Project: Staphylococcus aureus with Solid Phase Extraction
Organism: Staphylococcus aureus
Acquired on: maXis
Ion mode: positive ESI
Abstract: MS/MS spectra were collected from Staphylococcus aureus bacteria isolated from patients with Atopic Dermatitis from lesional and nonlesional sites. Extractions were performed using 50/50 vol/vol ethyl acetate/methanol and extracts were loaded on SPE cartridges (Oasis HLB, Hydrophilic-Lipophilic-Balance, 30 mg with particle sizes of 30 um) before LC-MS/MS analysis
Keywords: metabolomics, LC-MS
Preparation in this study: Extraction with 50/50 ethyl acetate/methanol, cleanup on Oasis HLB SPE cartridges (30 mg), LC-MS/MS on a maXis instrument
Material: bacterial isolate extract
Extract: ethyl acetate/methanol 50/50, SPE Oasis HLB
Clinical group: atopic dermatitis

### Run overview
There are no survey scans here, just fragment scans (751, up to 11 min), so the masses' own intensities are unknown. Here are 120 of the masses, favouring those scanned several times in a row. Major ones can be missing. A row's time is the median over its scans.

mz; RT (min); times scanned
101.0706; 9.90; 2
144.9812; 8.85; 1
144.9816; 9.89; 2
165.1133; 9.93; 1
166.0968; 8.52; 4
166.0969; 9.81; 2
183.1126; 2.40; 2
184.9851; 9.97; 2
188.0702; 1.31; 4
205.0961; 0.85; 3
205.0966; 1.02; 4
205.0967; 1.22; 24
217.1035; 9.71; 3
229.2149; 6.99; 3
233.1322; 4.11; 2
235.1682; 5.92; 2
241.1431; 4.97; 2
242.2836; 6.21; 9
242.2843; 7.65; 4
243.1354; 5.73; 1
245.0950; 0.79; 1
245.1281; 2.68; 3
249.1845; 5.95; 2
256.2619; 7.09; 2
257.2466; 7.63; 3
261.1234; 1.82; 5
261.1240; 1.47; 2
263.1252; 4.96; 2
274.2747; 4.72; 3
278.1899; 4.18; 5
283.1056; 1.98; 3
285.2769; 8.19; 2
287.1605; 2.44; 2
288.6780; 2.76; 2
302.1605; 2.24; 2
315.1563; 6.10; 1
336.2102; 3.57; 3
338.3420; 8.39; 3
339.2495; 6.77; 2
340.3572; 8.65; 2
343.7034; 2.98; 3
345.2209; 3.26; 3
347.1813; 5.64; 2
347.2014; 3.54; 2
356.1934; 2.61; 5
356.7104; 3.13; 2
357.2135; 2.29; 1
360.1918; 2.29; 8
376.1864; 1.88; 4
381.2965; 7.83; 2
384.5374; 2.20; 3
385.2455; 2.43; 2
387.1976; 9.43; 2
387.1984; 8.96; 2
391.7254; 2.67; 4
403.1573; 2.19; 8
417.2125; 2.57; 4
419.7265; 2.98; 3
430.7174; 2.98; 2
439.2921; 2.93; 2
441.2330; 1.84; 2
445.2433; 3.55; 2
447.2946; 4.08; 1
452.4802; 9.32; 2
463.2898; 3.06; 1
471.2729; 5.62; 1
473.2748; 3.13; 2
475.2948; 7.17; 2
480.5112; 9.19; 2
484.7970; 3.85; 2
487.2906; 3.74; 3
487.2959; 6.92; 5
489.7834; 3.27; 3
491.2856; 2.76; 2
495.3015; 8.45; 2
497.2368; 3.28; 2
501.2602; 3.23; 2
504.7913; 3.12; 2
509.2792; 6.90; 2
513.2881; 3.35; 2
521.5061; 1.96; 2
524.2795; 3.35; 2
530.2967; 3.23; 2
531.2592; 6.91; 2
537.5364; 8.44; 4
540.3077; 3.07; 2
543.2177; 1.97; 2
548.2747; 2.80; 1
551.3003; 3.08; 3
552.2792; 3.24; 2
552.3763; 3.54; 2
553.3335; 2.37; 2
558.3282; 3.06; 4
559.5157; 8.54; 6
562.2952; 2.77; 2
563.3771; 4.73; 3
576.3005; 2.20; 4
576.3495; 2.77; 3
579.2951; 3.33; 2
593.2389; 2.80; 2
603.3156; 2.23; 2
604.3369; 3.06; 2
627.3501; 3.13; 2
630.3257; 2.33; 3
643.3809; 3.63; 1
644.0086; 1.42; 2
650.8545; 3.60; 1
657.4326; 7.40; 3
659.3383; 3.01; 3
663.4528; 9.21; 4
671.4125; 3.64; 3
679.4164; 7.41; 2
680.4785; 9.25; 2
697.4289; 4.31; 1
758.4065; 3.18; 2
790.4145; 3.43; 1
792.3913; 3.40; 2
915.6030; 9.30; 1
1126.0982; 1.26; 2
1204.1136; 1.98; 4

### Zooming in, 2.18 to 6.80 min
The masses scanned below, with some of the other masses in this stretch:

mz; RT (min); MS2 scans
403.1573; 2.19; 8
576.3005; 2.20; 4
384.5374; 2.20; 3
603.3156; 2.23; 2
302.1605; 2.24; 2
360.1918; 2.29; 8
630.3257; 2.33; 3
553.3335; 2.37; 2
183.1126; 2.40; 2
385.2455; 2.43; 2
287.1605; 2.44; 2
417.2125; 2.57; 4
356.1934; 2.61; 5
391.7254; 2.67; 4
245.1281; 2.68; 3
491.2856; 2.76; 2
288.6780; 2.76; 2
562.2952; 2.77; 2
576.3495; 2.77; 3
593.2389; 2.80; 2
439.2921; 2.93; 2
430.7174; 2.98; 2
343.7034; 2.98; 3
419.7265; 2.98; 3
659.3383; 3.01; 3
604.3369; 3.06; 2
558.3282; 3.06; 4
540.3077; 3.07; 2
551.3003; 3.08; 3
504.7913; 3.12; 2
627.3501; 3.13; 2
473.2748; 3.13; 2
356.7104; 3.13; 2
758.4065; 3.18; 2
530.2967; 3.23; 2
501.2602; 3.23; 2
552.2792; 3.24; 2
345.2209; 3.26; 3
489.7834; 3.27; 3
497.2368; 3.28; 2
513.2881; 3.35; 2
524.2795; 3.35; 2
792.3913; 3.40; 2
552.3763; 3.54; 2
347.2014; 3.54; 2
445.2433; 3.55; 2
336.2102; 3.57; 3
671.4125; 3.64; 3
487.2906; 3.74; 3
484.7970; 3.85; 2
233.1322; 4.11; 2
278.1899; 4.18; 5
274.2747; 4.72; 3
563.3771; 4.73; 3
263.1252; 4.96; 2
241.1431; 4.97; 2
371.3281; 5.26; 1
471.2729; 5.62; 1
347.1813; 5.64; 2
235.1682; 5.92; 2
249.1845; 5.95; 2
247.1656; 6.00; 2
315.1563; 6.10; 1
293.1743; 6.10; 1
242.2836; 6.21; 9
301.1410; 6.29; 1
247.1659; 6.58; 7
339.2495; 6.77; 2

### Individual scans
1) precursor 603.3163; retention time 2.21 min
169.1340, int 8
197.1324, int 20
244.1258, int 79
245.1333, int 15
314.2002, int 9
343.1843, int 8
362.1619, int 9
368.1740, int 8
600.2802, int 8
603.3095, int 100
[M+H]+ of C29H42N6O8; a weak lead is CC(C)C(N)C(=O)N1CCCC1C(=O)NC(Cc1ccc(O)cc1)C(=O)N1CCCC1C(=O)NC(CCC(N)=O)C(=O)O or something close to it. This scan alone may not settle the call. Estimated probability 0.59.
Peak assignments:
- m/z 169.1340 C9H17N2O+
- m/z 197.1324 C15H17+
- m/z 314.2002 C10H28N5O6+
- m/z 603.3095 C29H43N6O8+ (precursor)

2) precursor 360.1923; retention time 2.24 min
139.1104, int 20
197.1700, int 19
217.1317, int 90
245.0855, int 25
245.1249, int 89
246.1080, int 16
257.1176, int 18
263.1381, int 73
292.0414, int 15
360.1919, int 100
[M+H]+ of C19H25N3O4; a weak lead is Pro-Phe-Pro, O=C(NC(Cc1ccccc1)C(=O)N1CCCC1C(=O)O)C1CCCN1 or something close to it. Estimated probability 0.65. Class: Polypeptides. This scan alone may not settle the call.
Peak assignments:
- m/z 139.1104 C9H15O+
- m/z 217.1317 C13H17N2O+
- m/z 245.1249 C14H17N2O2+
- m/z 257.1176 C16H17O3+
- m/z 263.1381 C14H19N2O3+ loss of C5H7NO
- m/z 360.1919 C19H26N3O4+ (precursor)

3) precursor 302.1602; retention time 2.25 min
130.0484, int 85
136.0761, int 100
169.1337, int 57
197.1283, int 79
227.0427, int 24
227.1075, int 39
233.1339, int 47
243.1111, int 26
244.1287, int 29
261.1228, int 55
Tentative composition C14H24NO6+. This scan alone may not settle the call. Much of the strong signal is not assigned to this ion.

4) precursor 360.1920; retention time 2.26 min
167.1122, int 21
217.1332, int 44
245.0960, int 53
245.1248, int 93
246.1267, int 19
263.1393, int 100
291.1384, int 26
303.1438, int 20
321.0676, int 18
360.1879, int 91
Tentative composition C19H26N3O4+. Estimated probability 0.53.
Possible structures for C19H25N3O4 [M+H]+ (probability):
- 37% Pro-Phe-Pro, O=C(NC(Cc1ccccc1)C(=O)N1CCCC1C(=O)O)C1CCCN1
- 5% Pro-Pro-Phe, O=C(O)C(Cc1ccccc1)NC(=O)C1CCCN1C(=O)C1CCCN1
- 58% none of these
Peak assignments:
- m/z 217.1332 C13H17N2O+
- m/z 245.0960 C18H13O+
- m/z 245.1248 C14H17N2O2+
- m/z 263.1393 C14H19N2O3+ loss of C5H7NO
- m/z 360.1879 C19H26N3O4+ (precursor)

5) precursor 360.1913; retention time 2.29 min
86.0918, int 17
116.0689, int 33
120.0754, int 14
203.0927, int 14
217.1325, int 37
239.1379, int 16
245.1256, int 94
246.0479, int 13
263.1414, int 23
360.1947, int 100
Tentative composition C19H26N3O4+. Estimated probability 0.65.
Possible structures for C19H25N3O4 [M+H]+ (probability):
- 46% Pro-Phe-Pro, O=C(NC(Cc1ccccc1)C(=O)N1CCCC1C(=O)O)C1CCCN1
- 5% Phe-Pro-Pro, NC(Cc1ccccc1)C(=O)N1CCCC1C(=O)N1CCCC1C(=O)O
- 49% none of these
Peak assignments:
- m/z 116.0689 C5H10NO2+
- m/z 120.0754 C3H10N3O2+
- m/z 217.1325 C13H17N2O+
- m/z 239.1379 C12H19N2O3+
- m/z 245.1256 C14H17N2O2+
- m/z 246.0479 C11H8N3O4+
- m/z 360.1947 C19H26N3O4+ (precursor)

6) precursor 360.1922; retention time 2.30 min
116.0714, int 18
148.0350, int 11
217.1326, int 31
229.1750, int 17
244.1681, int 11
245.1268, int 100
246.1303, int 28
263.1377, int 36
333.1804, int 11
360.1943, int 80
[M+H]+ of C19H25N3O4; a weak lead is Pro-Phe-Pro, O=C(NC(Cc1ccccc1)C(=O)N1CCCC1C(=O)O)C1CCCN1 or something close to it. Estimated probability 0.67. Class: Polypeptides.
Peak assignments:
- m/z 116.0714 C5H10NO2+
- m/z 148.0350 C3H6N3O4+
- m/z 217.1326 C13H17N2O+
- m/z 244.1681 C16H22NO+
- m/z 245.1268 C14H17N2O2+
- m/z 263.1377 C14H19N2O3+ loss of C5H7NO
- m/z 333.1804 C18H25N2O4+ loss of HCN
- m/z 360.1943 C19H26N3O4+ (precursor)

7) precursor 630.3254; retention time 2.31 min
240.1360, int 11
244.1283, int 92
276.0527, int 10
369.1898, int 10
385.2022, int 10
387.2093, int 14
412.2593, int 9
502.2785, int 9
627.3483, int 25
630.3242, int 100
Likely formula C30H43N7O8 ([M+H]+, ion C30H44N7O8+). Estimated probability 0.90. Class: Polypeptides. This scan alone may not settle the call.
Possible structures for C30H43N7O8 [M+H]+ (probability):
- 19% NCCCCC(NC(=O)C1CCC(=O)N1)C(=O)NC(Cc1ccccc1)C(=O)N1CCCC1C(=O)NC(CCC(N)=O)C(=O)O (in silico)
- 81% none of these

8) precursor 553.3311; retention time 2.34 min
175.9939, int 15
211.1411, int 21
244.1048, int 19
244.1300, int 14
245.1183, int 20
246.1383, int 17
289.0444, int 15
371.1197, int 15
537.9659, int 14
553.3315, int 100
Tentative composition C26H45N6O7+. This scan alone may not settle the call. Estimated probability 0.69.
Possible structures for C26H44N6O7 [M+H]+ (probability):
- 24% CC(C)CC(N)C(=O)N1CCCC1C(=O)NC(C(=O)N1CCCC1C(=O)NC(CCC(N)=O)C(=O)O)C(C)C
- 76% none of these
Peak assignments:
- m/z 175.9939 C3H2N3O6+
- m/z 553.3315 C26H45N6O7+ (precursor)

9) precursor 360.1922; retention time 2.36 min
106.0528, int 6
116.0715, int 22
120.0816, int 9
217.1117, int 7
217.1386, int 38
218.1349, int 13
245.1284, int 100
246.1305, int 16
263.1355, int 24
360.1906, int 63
[M+H]+ of C19H25N3O4; a weak lead is Pro-Phe-Pro, O=C(NC(Cc1ccccc1)C(=O)N1CCCC1C(=O)O)C1CCCN1 or something close to it. Estimated probability 0.70.
Peak assignments:
- m/z 116.0715 C5H10NO2+
- m/z 120.0816 C8H10N+
- m/z 245.1284 C14H17N2O2+
- m/z 263.1355 C14H19N2O3+ loss of C5H7NO
- m/z 360.1906 C19H26N3O4+ (precursor)

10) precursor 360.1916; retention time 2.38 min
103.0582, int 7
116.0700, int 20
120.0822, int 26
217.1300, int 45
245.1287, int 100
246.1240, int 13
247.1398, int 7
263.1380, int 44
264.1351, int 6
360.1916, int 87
[M+H]+ of C19H25N3O4; a weak lead is Pro-Phe-Pro, O=C(NC(Cc1ccccc1)C(=O)N1CCCC1C(=O)O)C1CCCN1 or something close to it. Estimated probability 0.69.
Peak assignments:
- m/z 116.0700 C5H10NO2+
- m/z 245.1287 C14H17N2O2+
- m/z 263.1380 C14H19N2O3+ loss of C5H7NO
- m/z 360.1916 C19H26N3O4+ (precursor)

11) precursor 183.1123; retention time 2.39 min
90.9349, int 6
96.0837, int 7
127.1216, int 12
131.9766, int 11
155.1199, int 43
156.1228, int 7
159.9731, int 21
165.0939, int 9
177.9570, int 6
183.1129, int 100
Ion formula C9H15N2O2+; adduct and structure open. This scan alone may not settle the call.

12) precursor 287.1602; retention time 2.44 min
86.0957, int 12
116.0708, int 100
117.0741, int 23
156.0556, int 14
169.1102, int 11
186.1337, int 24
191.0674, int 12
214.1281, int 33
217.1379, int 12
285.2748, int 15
Likely formula C13H22N2O5 ([M+H]+, ion C13H23N2O5+). This scan alone may not settle the call. Estimated probability 0.73.
Peak assignments:
- m/z 86.0957 C5H12N+
- m/z 116.0708 C5H10NO2+

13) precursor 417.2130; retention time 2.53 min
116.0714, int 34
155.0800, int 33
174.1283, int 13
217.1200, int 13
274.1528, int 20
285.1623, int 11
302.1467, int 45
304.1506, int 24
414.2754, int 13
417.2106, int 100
Likely formula C21H28N4O5 ([M+H]+, ion C21H29N4O5+). This scan alone may not settle the call. Estimated probability 0.93.
Possible structures for C21H28N4O5 [M+H]+ (probability):
- 14% NCC(=O)N1CCCC1C(=O)NC(Cc1ccccc1)C(=O)N1CCCC1C(=O)O (in silico)
- 86% none of these
Peak assignments:
- m/z 116.0714 C5H10NO2+
- m/z 155.0800 C7H11N2O2+
- m/z 174.1283 C12H16N+
- m/z 274.1528 C15H20N3O2+
- m/z 302.1467 C16H20N3O3+
- m/z 304.1506 C17H22NO4+
- m/z 417.2106 C21H29N4O5+ (precursor)

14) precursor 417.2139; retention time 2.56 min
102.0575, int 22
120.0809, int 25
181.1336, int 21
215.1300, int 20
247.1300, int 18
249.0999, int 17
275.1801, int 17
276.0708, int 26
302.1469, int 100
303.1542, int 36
Likely formula C21H28N4O5 ([M+H]+, ion C21H29N4O5+). Estimated probability 0.90. Class: Polypeptides. This scan alone may not settle the call.
Possible structures for C21H28N4O5 [M+H]+ (probability):
- 13% NCC(=O)N1CCCC1C(=O)NC(Cc1ccccc1)C(=O)N1CCCC1C(=O)O (in silico)
- 87% none of these
Peak assignments:
- m/z 120.0809 C8H10N+
- m/z 181.1336 C10H17N2O+
- m/z 249.0999 C11H13N4O3+
- m/z 302.1469 C16H20N3O3+

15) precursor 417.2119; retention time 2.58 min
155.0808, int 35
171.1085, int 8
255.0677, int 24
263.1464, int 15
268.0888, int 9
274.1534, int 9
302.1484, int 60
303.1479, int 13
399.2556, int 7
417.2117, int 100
Likely formula C21H28N4O5 ([M+H]+, ion C21H29N4O5+). This scan alone may not settle the call. Estimated probability 0.93.
Possible structures for C21H28N4O5 [M+H]+ (probability):
- 14% NCC(=O)N1CCCC1C(=O)NC(Cc1ccccc1)C(=O)N1CCCC1C(=O)O (in silico)
- 86% none of these
Peak assignments:
- m/z 155.0808 C7H11N2O2+
- m/z 268.0888 C11H14N3O5+
- m/z 274.1534 C15H20N3O2+
- m/z 302.1484 C16H20N3O3+
- m/z 303.1479 C20H19N2O+
- m/z 417.2117 C21H29N4O5+ (precursor)

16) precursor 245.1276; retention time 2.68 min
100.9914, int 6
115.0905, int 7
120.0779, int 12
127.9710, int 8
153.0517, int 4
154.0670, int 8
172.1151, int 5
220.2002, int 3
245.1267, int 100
Ion formula C14H17N2O2+; adduct and structure open. This scan alone may not settle the call.

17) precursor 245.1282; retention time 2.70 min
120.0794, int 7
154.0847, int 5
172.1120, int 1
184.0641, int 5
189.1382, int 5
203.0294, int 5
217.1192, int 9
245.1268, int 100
Likely formula C14H16N2O2 ([M+H]+, ion C14H17N2O2+). Estimated probability 0.88.
Possible structures for C14H16N2O2 [M+H]+ (probability):
- 21% cyclo(L-Phe-D-Pro), O=C1NC(Cc2ccccc2)C(=O)N2CCCC12
- 79% none of these
Peak assignments:
- m/z 120.0794 C8H10N+
- m/z 154.0847 C8H12NO2+ loss of C6H5N
- m/z 172.1120 C12H14N+ loss of C2H3NO2
- m/z 189.1382 C12H17N2+ loss of C2O2
- m/z 245.1268 C14H17N2O2+ (precursor)

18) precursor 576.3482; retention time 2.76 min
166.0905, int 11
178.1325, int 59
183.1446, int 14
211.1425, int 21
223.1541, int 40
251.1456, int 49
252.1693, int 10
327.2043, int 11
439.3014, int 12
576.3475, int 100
Likely formula C28H45N7O6 ([M+H]+, ion C28H46N7O6+). Estimated probability 0.93. Class: Polypeptides. This scan alone may not settle the call.
Peak assignments:
- m/z 178.1325 C10H16N3+
- m/z 211.1425 C11H19N2O2+
- m/z 252.1693 C13H22N3O2+
- m/z 576.3475 C28H46N7O6+ (precursor)

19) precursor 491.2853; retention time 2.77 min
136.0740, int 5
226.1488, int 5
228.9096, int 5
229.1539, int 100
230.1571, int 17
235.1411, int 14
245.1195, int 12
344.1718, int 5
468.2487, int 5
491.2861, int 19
Likely formula C25H38N4O6 ([M+H]+, ion C25H39N4O6+). This scan alone may not settle the call. Estimated probability 0.92.
Possible structures for C25H38N4O6 [M+H]+ (probability):
- 25% tyrosyl-l-valyl-l-prolyl-l-leucine, CC(C)CC(NC(=O)C1CCCN1C(=O)C(NC(=O)C(N)Cc1ccc(O)cc1)C(C)C)C(=O)O
- 6% CCC(C)C(NC(=O)C1CCCN1C(=O)C(NC(=O)C(N)Cc1ccc(O)cc1)C(C)C)C(=O)O (in silico)
- 69% none of these
Peak assignments:
- m/z 229.1539 C11H21N2O3+
- m/z 491.2861 C25H39N4O6+ (precursor)

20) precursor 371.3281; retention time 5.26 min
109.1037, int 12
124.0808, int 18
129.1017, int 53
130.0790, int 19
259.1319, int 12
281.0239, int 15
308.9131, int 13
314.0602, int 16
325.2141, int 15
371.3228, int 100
Ion formula C21H43N2O3+; adduct and structure open. This scan alone may not settle the call.

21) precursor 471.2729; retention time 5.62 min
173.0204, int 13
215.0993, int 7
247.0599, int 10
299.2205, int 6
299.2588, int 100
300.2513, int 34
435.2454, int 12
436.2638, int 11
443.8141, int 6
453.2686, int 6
A weak lead: LPG 15:0, C21H43O9P, [M+H]+. Estimated probability 0.51.
Peak assignments:
- m/z 173.0204 C3H10O6P+
- m/z 299.2205 C17H31O4+
- m/z 299.2588 C18H35O3+
- m/z 435.2454 C21H40O7P+ loss of 2 H2O

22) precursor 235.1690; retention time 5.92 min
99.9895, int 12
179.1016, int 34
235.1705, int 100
Tentative composition C15H23O2+. This scan alone may not settle the call.

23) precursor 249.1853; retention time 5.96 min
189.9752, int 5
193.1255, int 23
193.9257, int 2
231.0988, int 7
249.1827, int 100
Tentative composition C16H25O2+. This scan alone may not settle the call.

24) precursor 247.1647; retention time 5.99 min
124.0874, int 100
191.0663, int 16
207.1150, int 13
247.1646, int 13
Tentative composition C12H19N6+. This scan alone may not settle the call. Estimated probability 0.73.
Peak assignments:
- m/z 124.0874 C6H10N3+
- m/z 247.1646 C12H19N6+ (precursor)

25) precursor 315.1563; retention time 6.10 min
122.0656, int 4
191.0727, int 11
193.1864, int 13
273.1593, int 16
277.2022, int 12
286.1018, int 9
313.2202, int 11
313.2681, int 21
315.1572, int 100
Tentative composition C17H24NaO4+. Another ion of the same compound would help confirm this.

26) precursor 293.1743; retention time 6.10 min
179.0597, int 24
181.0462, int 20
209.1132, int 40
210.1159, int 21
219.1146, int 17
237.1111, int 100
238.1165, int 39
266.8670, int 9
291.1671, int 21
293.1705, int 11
Tentative composition C17H25O4+. This scan alone may not settle the call.

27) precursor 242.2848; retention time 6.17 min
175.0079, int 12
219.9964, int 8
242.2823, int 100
Ion formula C16H36N+; adduct and structure open. This scan alone may not settle the call.

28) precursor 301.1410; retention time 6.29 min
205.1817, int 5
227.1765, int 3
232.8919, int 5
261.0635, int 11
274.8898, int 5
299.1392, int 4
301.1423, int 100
Tentative composition C16H22NaO4+. This scan alone may not settle the call.

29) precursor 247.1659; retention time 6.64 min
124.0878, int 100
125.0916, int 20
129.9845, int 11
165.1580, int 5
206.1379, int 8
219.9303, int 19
Tentative composition C12H19N6+. This scan alone may not settle the call. Estimated probability 0.86.
Peak assignments:
- m/z 124.0878 C6H10N3+
- m/z 206.1379 C10H16N5+ loss of C2H3N

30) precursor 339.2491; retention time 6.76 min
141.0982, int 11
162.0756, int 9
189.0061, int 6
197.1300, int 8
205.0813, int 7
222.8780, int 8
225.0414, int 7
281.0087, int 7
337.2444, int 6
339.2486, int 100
Ion formula C18H36NaO4+; adduct and structure open. Another ion of the same compound would help confirm this.

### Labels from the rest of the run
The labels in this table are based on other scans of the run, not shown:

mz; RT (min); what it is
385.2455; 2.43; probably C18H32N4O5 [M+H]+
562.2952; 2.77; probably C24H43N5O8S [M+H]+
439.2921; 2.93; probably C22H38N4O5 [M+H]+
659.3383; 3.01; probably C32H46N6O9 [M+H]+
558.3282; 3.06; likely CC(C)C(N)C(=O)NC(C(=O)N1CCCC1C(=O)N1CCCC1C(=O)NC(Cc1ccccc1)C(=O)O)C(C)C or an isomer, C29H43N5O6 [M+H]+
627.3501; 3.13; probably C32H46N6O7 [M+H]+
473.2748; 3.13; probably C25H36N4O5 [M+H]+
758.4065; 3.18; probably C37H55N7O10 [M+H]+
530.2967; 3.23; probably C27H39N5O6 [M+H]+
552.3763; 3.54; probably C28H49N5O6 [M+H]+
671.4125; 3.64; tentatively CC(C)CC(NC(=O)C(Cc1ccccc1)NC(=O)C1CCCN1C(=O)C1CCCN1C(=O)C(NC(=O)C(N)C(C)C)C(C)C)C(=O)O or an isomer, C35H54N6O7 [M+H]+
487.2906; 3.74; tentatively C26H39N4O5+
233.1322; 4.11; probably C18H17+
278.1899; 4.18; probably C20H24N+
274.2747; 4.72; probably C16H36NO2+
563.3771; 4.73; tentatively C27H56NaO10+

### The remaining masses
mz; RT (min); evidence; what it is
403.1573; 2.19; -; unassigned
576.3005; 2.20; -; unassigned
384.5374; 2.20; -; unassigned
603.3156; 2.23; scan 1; tentatively CC(C)C(N)C(=O)N1CCCC1C(=O)NC(Cc1ccc(O)cc1)C(=O)N1CCCC1C(=O)NC(CCC(N)=O)C(=O)O or an isomer, C29H42N6O8 [M+H]+
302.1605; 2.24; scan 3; tentatively C14H24NO6+ (the spectrum may be mixed)
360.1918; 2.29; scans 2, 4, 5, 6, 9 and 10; tentatively Pro-Phe-Pro or an isomer, C19H25N3O4 [M+H]+
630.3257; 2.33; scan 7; probably C30H43N7O8 [M+H]+
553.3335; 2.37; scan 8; tentatively C26H45N6O7+
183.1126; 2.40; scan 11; probably C9H15N2O2+
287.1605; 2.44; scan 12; probably C13H22N2O5 [M+H]+
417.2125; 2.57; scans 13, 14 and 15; probably C21H28N4O5 [M+H]+
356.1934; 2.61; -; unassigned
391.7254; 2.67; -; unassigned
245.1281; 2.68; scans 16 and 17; probably C14H16N2O2 [M+H]+
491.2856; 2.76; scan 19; probably C25H38N4O6 [M+H]+
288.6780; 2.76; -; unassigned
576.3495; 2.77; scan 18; probably C28H45N7O6 [M+H]+
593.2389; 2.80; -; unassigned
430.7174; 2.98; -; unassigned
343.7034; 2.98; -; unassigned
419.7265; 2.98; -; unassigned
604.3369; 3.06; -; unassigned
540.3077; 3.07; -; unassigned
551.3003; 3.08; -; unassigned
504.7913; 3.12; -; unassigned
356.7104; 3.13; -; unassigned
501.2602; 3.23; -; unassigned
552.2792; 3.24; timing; probably [M+Na]+ of the molecule that gives 530.2967 (C27H39N5O6)
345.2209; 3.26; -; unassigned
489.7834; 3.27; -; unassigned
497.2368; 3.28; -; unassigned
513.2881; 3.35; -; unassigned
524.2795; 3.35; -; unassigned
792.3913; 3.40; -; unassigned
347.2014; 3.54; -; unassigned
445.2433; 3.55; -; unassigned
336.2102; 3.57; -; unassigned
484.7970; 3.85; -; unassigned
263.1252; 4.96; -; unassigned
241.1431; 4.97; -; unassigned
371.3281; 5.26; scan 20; probably C21H43N2O3+
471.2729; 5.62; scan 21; tentatively LPG 15:0, C21H43O9P [M+H]+
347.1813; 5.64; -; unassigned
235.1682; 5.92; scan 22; tentatively C15H23O2+
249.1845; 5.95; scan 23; tentatively C16H25O2+
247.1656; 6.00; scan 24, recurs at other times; tentatively C12H19N6+ (perhaps background, or a peak's tail)
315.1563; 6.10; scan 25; tentatively C17H24NaO4+
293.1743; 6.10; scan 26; tentatively C17H25O4+
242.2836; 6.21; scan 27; probably C16H36N+
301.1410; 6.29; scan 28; tentatively C16H22NaO4+
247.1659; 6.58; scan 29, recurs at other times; tentatively C12H19N6+ (perhaps background, or a peak's tail)
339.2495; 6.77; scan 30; probably C18H36NaO4+

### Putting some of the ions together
- At 3.23 min, 2 masses probably come from one molecule, C27H39N5O6: 530.2967 [M+H]+ and 552.2792 [M+Na]+.